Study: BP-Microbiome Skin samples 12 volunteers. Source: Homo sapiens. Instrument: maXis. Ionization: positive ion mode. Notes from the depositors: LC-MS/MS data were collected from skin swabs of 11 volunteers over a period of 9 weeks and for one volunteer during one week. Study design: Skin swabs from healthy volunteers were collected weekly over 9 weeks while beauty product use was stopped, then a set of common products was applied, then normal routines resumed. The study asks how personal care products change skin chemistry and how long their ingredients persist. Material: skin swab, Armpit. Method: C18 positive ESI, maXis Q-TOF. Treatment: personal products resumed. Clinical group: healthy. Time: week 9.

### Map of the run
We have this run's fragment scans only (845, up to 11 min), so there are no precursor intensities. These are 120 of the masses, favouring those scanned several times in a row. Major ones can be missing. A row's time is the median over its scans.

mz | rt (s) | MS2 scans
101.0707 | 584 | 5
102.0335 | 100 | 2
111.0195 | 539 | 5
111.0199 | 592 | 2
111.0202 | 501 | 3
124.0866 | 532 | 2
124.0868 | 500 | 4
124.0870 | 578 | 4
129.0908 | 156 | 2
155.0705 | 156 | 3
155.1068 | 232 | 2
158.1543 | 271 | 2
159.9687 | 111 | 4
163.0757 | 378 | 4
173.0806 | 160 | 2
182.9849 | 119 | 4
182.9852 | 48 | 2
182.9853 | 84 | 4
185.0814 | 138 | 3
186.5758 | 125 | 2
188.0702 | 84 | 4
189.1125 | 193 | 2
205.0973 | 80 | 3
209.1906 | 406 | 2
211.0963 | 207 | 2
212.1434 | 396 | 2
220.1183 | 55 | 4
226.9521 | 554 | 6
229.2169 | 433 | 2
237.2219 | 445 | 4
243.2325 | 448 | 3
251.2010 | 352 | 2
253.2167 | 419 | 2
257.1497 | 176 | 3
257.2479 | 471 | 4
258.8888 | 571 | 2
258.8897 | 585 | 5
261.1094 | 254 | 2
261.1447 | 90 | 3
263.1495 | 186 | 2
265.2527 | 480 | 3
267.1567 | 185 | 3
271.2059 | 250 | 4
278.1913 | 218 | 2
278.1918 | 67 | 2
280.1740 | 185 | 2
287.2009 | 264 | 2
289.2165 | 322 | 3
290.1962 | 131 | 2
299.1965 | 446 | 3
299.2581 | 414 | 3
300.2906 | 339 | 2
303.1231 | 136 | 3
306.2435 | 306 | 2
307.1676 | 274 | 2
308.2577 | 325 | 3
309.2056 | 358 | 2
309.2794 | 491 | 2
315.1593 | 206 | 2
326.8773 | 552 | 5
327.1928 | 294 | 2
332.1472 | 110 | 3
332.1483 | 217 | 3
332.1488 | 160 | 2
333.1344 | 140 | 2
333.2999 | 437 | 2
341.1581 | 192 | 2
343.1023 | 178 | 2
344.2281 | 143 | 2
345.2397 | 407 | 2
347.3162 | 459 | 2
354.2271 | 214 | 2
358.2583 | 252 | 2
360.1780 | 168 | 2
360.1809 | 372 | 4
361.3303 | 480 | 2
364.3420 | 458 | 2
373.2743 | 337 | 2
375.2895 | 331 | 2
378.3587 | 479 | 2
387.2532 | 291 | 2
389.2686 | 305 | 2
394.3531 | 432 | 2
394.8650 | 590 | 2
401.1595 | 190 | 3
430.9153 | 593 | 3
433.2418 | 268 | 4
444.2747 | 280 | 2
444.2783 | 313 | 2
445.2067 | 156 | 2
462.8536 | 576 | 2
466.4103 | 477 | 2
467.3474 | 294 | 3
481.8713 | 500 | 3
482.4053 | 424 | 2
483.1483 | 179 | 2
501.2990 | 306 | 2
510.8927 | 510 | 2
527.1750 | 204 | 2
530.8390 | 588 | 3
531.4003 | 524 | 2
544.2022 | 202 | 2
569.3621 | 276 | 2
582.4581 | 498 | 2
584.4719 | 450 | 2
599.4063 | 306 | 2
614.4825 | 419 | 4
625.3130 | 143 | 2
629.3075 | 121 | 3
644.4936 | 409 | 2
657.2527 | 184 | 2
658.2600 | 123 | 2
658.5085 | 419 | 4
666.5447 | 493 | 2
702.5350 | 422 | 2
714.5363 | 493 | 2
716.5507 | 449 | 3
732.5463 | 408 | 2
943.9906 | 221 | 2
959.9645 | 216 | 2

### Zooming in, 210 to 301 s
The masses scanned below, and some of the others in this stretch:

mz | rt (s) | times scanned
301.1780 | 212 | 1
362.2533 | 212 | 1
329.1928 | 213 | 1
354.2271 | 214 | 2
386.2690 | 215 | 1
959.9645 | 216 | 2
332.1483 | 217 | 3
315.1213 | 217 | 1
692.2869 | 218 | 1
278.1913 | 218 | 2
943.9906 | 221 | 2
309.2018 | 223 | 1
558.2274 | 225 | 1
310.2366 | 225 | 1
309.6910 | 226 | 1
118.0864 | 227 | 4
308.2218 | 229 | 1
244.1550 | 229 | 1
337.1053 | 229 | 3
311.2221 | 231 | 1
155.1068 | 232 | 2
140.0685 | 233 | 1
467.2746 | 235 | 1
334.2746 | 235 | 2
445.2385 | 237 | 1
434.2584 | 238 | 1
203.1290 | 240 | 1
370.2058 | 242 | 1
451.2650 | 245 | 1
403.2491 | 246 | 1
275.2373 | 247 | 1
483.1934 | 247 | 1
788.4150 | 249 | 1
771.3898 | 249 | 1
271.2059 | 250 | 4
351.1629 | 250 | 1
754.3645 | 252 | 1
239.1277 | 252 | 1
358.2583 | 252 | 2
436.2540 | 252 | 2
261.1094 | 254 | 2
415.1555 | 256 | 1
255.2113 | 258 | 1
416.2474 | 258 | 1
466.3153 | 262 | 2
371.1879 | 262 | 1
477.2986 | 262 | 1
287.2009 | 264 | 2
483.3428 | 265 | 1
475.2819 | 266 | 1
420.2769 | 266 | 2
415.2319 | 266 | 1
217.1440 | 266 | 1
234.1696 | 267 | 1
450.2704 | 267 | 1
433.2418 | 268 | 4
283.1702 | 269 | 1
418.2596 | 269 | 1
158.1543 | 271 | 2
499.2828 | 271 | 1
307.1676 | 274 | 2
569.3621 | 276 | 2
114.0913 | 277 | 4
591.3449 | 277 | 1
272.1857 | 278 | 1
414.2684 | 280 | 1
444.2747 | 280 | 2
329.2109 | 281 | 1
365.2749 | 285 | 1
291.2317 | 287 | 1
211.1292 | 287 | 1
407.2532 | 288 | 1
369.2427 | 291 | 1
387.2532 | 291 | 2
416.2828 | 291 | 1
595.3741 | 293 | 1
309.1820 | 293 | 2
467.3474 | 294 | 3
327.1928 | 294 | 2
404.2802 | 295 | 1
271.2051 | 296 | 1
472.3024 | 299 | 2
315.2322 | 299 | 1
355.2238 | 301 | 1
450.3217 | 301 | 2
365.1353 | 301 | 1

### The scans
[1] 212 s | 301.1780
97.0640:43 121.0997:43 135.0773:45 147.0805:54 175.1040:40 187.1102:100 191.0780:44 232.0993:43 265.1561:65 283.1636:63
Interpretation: Mass differences fit 2 H2O to 265.1561. Tentative formulas, best first: C14H25N2O5+, score 0.13.

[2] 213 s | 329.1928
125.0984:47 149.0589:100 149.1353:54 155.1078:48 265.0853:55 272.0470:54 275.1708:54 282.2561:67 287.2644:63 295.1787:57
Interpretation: Low-mass fragments fit 155.1078 C9H15O2+.

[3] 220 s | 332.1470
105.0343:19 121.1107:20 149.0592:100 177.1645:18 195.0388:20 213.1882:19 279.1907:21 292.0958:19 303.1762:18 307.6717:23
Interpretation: Tentative composition C18H22NO5+. This scan alone may not settle the call. Much of the strong signal is not assigned to this ion.

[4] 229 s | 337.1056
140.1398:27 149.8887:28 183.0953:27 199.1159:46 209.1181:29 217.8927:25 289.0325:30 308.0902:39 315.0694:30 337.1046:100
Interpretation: Tentative composition C18H18NaO5+. This ion alone may not settle the call. Much of the strong signal is not assigned to this ion.

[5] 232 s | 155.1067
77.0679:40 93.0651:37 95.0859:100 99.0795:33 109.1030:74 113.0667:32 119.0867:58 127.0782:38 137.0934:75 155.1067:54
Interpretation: The ion is C9H15O2+. This scan alone may not settle the call.

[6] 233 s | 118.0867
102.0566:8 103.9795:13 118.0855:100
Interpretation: Tentative composition C5H12NO2+. This scan alone may not settle the call.

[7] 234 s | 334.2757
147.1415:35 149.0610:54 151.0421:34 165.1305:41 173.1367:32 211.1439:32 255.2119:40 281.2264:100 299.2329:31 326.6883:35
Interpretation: Tentative composition C21H36NO2+. Much of the strong signal is not assigned to this ion.

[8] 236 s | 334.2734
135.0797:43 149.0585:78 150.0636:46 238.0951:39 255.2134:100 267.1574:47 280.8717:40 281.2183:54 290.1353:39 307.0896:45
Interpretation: Tentative composition C21H36NO2+. Much of the strong signal is not assigned to this ion.

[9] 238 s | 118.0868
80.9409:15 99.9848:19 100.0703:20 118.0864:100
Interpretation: The ion is C5H12NO2+. This scan alone may not settle the call.

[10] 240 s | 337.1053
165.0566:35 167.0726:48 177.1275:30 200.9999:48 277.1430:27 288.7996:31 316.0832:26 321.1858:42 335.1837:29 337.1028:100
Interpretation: Tentative composition C18H18NaO5+. This ion alone may not settle the call. Much of the strong signal is not assigned to this ion.

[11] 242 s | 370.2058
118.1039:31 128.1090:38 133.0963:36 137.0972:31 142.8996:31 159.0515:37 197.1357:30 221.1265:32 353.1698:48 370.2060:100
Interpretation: Low-mass fragments fit 137.0972 C9H13O+, 133.0963 C5H13N2O2+.

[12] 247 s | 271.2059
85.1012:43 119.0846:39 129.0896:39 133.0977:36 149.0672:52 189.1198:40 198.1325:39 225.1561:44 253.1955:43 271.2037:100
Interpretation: The ion is C19H27O+. This scan alone may not settle the call. Much of the strong signal is not assigned to this ion.

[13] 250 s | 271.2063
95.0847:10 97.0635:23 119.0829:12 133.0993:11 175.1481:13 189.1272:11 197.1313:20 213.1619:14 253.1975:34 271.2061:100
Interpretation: The ion is C19H27O+.

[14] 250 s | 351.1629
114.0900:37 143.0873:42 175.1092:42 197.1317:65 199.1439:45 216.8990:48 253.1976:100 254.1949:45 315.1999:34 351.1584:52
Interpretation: Unknown.

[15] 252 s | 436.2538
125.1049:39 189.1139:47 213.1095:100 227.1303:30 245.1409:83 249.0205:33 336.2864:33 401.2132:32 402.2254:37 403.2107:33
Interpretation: The ion is C20H38NO9+. This scan alone may not settle the call. Much of the strong signal is not assigned to this ion.

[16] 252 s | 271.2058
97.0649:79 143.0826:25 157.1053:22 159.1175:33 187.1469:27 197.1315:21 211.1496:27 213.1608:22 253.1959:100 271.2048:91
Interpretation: The ion is C19H27O+.

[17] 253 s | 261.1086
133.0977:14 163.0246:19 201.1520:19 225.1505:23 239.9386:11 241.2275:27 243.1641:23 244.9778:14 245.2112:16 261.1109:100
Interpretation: Tentative composition C13H18NaO4+. This scan alone may not settle the call. Much of the strong signal is not assigned to this ion.

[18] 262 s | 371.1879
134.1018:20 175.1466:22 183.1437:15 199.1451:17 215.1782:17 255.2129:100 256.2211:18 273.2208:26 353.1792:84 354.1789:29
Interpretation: The ion is C19H31O5S+. (p = 0.94).
Peaks:
  m/z 175.1466 C13H19+
  m/z 215.1782 C16H23+
  m/z 255.2129 C16H31S+
  m/z 273.2208 C19H29O+ loss of H2O4S
  m/z 353.1792 C19H29O4S+ loss of H2O

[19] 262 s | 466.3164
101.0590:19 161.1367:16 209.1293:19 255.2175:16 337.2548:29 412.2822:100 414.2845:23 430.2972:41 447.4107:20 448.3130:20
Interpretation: Likely glycocholic acid, CC(CCC(=O)NCC(=O)O)C1CCC2C3C(O)CC4CC(O)CCC4(C)C3CC(O)C12C or a close isomer (C26H43NO6, [M+H]+). Much of the strong signal is not assigned to this ion.

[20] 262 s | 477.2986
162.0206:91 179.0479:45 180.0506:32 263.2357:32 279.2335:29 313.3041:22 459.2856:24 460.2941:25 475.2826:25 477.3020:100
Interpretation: Mass differences fit H2O to 459.2856.

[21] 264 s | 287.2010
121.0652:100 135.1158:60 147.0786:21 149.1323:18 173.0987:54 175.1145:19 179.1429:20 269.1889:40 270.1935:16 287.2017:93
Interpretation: Tentatively Boldenone, CC12C=CC(=O)C=C1CCC1C2CCC2(C)C(O)CCC12 (C19H26O2, [M+H]+). Much of the strong signal is not assigned to this ion.

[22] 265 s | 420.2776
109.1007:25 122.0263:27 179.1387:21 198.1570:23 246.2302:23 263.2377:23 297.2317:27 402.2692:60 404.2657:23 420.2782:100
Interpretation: Mass differences fit H2O to 402.2692.

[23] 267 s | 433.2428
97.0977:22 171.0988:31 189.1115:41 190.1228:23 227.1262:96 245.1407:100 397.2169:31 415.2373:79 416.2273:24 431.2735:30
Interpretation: Tentative composition C21H37O9+.

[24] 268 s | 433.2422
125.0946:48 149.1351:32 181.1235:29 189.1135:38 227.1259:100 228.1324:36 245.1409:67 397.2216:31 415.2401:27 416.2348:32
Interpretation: Tentative composition C21H37O9+. This scan alone may not settle the call. Much of the strong signal is not assigned to this ion.

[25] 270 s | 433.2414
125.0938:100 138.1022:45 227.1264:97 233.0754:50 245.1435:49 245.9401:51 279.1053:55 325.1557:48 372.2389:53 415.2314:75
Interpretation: The ion is C21H37O9+. This scan alone may not settle the call. Much of the strong signal is not assigned to this ion.

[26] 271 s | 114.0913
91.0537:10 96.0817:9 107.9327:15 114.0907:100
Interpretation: Likely formula C6H11NO ([M+H]+, ion C6H12NO+).

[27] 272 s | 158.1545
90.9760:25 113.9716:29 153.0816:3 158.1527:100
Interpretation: Tentative composition C9H20NO+. This scan alone may not settle the call.

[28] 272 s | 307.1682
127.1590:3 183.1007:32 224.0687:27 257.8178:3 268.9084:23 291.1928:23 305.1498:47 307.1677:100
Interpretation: The ion is C19H24NaO2+. This ion alone may not settle the call.

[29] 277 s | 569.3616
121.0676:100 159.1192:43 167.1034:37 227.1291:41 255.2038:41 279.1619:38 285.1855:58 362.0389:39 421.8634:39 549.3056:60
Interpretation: The ion is C38H49O4+. This scan alone may not settle the call. Much of the strong signal is not assigned to this ion.

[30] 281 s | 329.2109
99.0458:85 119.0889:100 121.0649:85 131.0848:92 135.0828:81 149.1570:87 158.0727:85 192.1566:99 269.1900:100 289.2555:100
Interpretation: Mass differences fit C2H4O2 to 269.1900.

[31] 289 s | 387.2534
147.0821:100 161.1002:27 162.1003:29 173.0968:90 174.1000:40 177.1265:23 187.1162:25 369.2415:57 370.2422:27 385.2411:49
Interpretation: Tentative composition C24H35O4+. Much of the strong signal is not assigned to this ion.

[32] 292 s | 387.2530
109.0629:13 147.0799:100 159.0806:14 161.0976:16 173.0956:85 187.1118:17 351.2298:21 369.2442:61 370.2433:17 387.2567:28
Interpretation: Likely formula C24H34O4 ([M+H]+, ion C24H35O4+). (p = 0.88).
Peaks:
  m/z 147.0799 C10H11O+
  m/z 159.0806 C11H11O+
  m/z 173.0956 C12H13O+
  m/z 187.1118 C13H15O+
  m/z 351.2298 C24H31O2+ loss of 2 H2O
  m/z 369.2442 C24H33O3+ loss of H2O
  m/z 387.2567 C24H35O4+ precursor
Chance of each structure for C24H34O4 [M+H]+:
  18% 7alpha-Hydroxy-3-oxochola-1,4-dien-24-oic Acid, CC(CCC(=O)O)C1CCC2C3C(O)CC4=CC(=O)C=CC4(C)C3CCC12C
  9% CC(CCC(=O)O)C1CCC2C3CC(O)C4=CC(=O)C=CC4(C)C3CCC12C
  5% 12alpha-Hydroxy-3-oxochola-1,4-dien-24-oic Acid, CC(CCC(=O)O)C1CCC2C3CCC4=CC(=O)C=CC4(C)C3CC(O)C12C
  68% none of these

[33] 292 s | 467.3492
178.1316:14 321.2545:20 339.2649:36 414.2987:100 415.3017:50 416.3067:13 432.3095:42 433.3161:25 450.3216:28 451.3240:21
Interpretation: Glycoursodeoxycholic acid, CC(CCC(=O)NCC(=O)O)C1CCC2C3C(O)CC4CC(O)CCC4(C)C3CCC12C or a close isomer (C26H43NO5, [M+NH4]+). (p = 0.95).
Peaks:
  m/z 414.2987 C26H40NO3+ loss of 2 H2O + NH3
  m/z 432.3095 C26H42NO4+ loss of H2O + NH3
  m/z 450.3216 C26H44NO5+ loss of NH3

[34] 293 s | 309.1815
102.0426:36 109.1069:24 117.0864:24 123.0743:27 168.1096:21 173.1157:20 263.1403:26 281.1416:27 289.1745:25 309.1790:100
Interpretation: Tentative composition C19H26NaO2+. This ion alone may not settle the call.

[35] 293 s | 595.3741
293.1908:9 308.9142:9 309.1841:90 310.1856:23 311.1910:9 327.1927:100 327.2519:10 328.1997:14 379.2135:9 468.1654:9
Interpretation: Tentative composition C38H52NaO4+. This ion alone may not settle the call. (p = 0.80).
Peaks:
  m/z 293.1908 C21H25O+

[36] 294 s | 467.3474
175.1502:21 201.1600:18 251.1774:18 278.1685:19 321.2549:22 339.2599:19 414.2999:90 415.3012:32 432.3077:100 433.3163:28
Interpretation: Tentatively Glycohyodeoxycholic acid, CC(CCC(=O)NCC(=O)O)C1CCC2C3CC(O)C4CC(O)CCC4(C)C3CCC12C or a related isomer (C26H43NO5, [M+NH4]+). (p = 0.65). Likely class: Steroids and steroid derivatives.
Peaks:
  m/z 201.1600 C10H21N2O2+
  m/z 414.2999 C26H40NO3+ loss of 2 H2O + NH3
  m/z 432.3077 C26H42NO4+ loss of H2O + NH3

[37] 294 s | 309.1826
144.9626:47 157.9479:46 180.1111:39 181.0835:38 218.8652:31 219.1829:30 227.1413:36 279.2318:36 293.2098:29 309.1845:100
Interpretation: The ion is C19H26NaO2+. This ion alone may not settle the call. Much of the strong signal is not assigned to this ion.

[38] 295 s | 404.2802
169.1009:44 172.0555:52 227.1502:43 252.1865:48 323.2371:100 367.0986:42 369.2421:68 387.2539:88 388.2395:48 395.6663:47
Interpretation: Elutes with scan 32, and the two masses fit one molecule, C24H34O4, as [M+H]+ there and [M+NH4]+ here. That would make the ion C24H38NO4+.

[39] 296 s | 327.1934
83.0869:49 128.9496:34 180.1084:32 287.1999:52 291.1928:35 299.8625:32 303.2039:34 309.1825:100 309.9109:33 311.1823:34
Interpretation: Mass differences fit H2O to 309.1825. Low-mass fragments fit 83.0869 C6H11+.

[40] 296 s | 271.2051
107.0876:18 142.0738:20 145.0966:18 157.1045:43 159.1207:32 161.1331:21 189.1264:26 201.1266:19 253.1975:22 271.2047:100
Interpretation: Tentative composition C19H27O+. This scan alone may not settle the call.

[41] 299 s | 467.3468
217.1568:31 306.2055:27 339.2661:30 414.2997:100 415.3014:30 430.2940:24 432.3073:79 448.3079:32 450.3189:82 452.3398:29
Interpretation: Tentatively glycodeoxycholic acid, CC(CCC(=O)NCC(=O)O)C1CCC2C3CCC4CC(O)CCC4(C)C3CC(O)C12C or a related isomer (C26H43NO5, [M+NH4]+). (p = 0.52).
Peaks:
  m/z 217.1568 C15H21O+
  m/z 306.2055 C18H28NO3+
  m/z 414.2997 C26H40NO3+ loss of 2 H2O + NH3
  m/z 432.3073 C26H42NO4+ loss of H2O + NH3
  m/z 450.3189 C26H44NO5+ loss of NH3
Chance of each structure for C26H43NO5 [M+NH4]+:
  32% glycodeoxycholic acid, CC(CCC(=O)NCC(=O)O)C1CCC2C3CCC4CC(O)CCC4(C)C3CC(O)C12C
  4% Glycohyodeoxycholic acid, CC(CCC(=O)NCC(=O)O)C1CCC2C3CC(O)C4CC(O)CCC4(C)C3CCC12C
  64% none of these

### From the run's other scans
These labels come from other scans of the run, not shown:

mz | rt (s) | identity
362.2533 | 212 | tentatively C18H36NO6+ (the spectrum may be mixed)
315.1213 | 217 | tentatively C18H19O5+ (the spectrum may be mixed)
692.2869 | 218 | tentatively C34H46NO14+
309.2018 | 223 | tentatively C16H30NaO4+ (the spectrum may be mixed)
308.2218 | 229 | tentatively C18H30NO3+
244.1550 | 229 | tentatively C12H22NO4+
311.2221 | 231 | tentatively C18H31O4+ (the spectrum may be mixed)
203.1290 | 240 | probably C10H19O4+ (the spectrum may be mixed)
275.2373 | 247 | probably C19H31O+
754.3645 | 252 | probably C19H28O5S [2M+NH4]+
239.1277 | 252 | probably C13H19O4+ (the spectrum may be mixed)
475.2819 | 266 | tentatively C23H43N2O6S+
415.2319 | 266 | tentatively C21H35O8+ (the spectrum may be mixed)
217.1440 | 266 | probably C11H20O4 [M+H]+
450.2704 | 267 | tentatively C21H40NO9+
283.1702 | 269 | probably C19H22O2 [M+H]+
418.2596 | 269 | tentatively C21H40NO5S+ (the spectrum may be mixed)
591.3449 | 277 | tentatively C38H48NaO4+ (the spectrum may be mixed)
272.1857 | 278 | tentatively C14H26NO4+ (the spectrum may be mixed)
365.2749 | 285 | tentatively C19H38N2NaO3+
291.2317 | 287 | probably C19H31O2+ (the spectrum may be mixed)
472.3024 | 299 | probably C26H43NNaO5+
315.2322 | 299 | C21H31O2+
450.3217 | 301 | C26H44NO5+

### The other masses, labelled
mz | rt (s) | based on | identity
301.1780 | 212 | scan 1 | unknown
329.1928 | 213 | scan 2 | unknown
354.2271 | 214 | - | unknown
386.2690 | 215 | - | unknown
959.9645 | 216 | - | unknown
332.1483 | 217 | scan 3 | tentatively C18H22NO5+ (the spectrum may be mixed)
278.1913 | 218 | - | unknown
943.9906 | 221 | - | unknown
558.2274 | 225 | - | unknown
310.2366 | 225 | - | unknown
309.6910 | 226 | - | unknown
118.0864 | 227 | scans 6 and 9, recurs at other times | tentatively C5H12NO2+ (perhaps background, or a peak's tail)
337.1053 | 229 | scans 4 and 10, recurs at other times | tentatively C18H18NaO5+ (the spectrum may be mixed) (perhaps background, or a peak's tail)
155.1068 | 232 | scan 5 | probably C9H15O2+
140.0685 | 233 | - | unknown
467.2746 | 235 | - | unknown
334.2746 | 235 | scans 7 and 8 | tentatively C21H36NO2+ (the spectrum may be mixed)
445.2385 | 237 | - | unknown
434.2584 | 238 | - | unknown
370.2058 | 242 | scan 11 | unknown
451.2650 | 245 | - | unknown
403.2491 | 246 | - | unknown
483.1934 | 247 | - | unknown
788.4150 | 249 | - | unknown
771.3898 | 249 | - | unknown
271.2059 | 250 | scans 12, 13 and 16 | probably C19H27O+ (the spectrum may be mixed)
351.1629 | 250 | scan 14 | unknown
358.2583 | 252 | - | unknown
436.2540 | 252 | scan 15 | probably C20H38NO9+ (the spectrum may be mixed)
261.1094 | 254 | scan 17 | tentatively C13H18NaO4+ (the spectrum may be mixed)
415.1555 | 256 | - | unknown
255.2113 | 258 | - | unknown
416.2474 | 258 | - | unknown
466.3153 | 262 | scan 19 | likely glycocholic acid or an isomer, C26H43NO6 [M+H]+ (the spectrum may be mixed)
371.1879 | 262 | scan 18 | C19H31O5S+
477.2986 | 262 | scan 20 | unknown
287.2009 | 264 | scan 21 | tentatively Boldenone, C19H26O2 [M+H]+ (the spectrum may be mixed)
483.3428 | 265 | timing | probably [M+NH4]+ of the molecule that gives 466.3153 (likely glycocholic acid or an isomer)
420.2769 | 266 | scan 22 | unknown
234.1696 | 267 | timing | probably [M+NH4]+ of the molecule that gives 217.1440 (C11H20O4)
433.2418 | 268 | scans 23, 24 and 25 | tentatively C21H37O9+
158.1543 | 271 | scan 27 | tentatively C9H20NO+
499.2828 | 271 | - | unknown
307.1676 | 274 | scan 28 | probably C19H24NaO2+
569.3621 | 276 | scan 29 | probably C38H49O4+ (the spectrum may be mixed)
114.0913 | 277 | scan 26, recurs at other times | probably C6H11NO [M+H]+ (perhaps background, or a peak's tail)
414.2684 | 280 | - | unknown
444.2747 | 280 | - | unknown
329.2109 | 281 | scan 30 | unknown
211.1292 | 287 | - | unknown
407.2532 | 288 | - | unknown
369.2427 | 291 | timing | probably [M+H-H2O]+ of the molecule that gives 387.2532 (C24H34O4)
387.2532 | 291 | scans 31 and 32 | probably C24H34O4 [M+H]+
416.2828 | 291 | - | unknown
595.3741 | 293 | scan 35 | tentatively C38H52NaO4+
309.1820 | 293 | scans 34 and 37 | tentatively C19H26NaO2+
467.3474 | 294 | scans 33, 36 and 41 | Glycoursodeoxycholic acid or an isomer, C26H43NO5 [M+NH4]+
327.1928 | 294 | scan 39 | unknown
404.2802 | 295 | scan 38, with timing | probably [M+NH4]+ of the molecule that gives 387.2532 (C24H34O4)
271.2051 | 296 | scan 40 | tentatively C19H27O+
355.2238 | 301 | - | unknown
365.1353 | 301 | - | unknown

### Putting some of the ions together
- At 262 s, 2 masses probably come from one molecule, likely glycocholic acid or an isomer (C26H43NO6): 466.3153 [M+H]+ and 483.3428 [M+NH4]+.
- At 266 s, 2 masses probably come from one molecule, C11H20O4: 217.1440 [M+H]+ and 234.1696 [M+NH4]+.
- At 291 s, 3 masses probably come from one molecule, C24H34O4: 387.2532 [M+H]+, 404.2802 [M+NH4]+ and 369.2427 [M+H-H2O]+.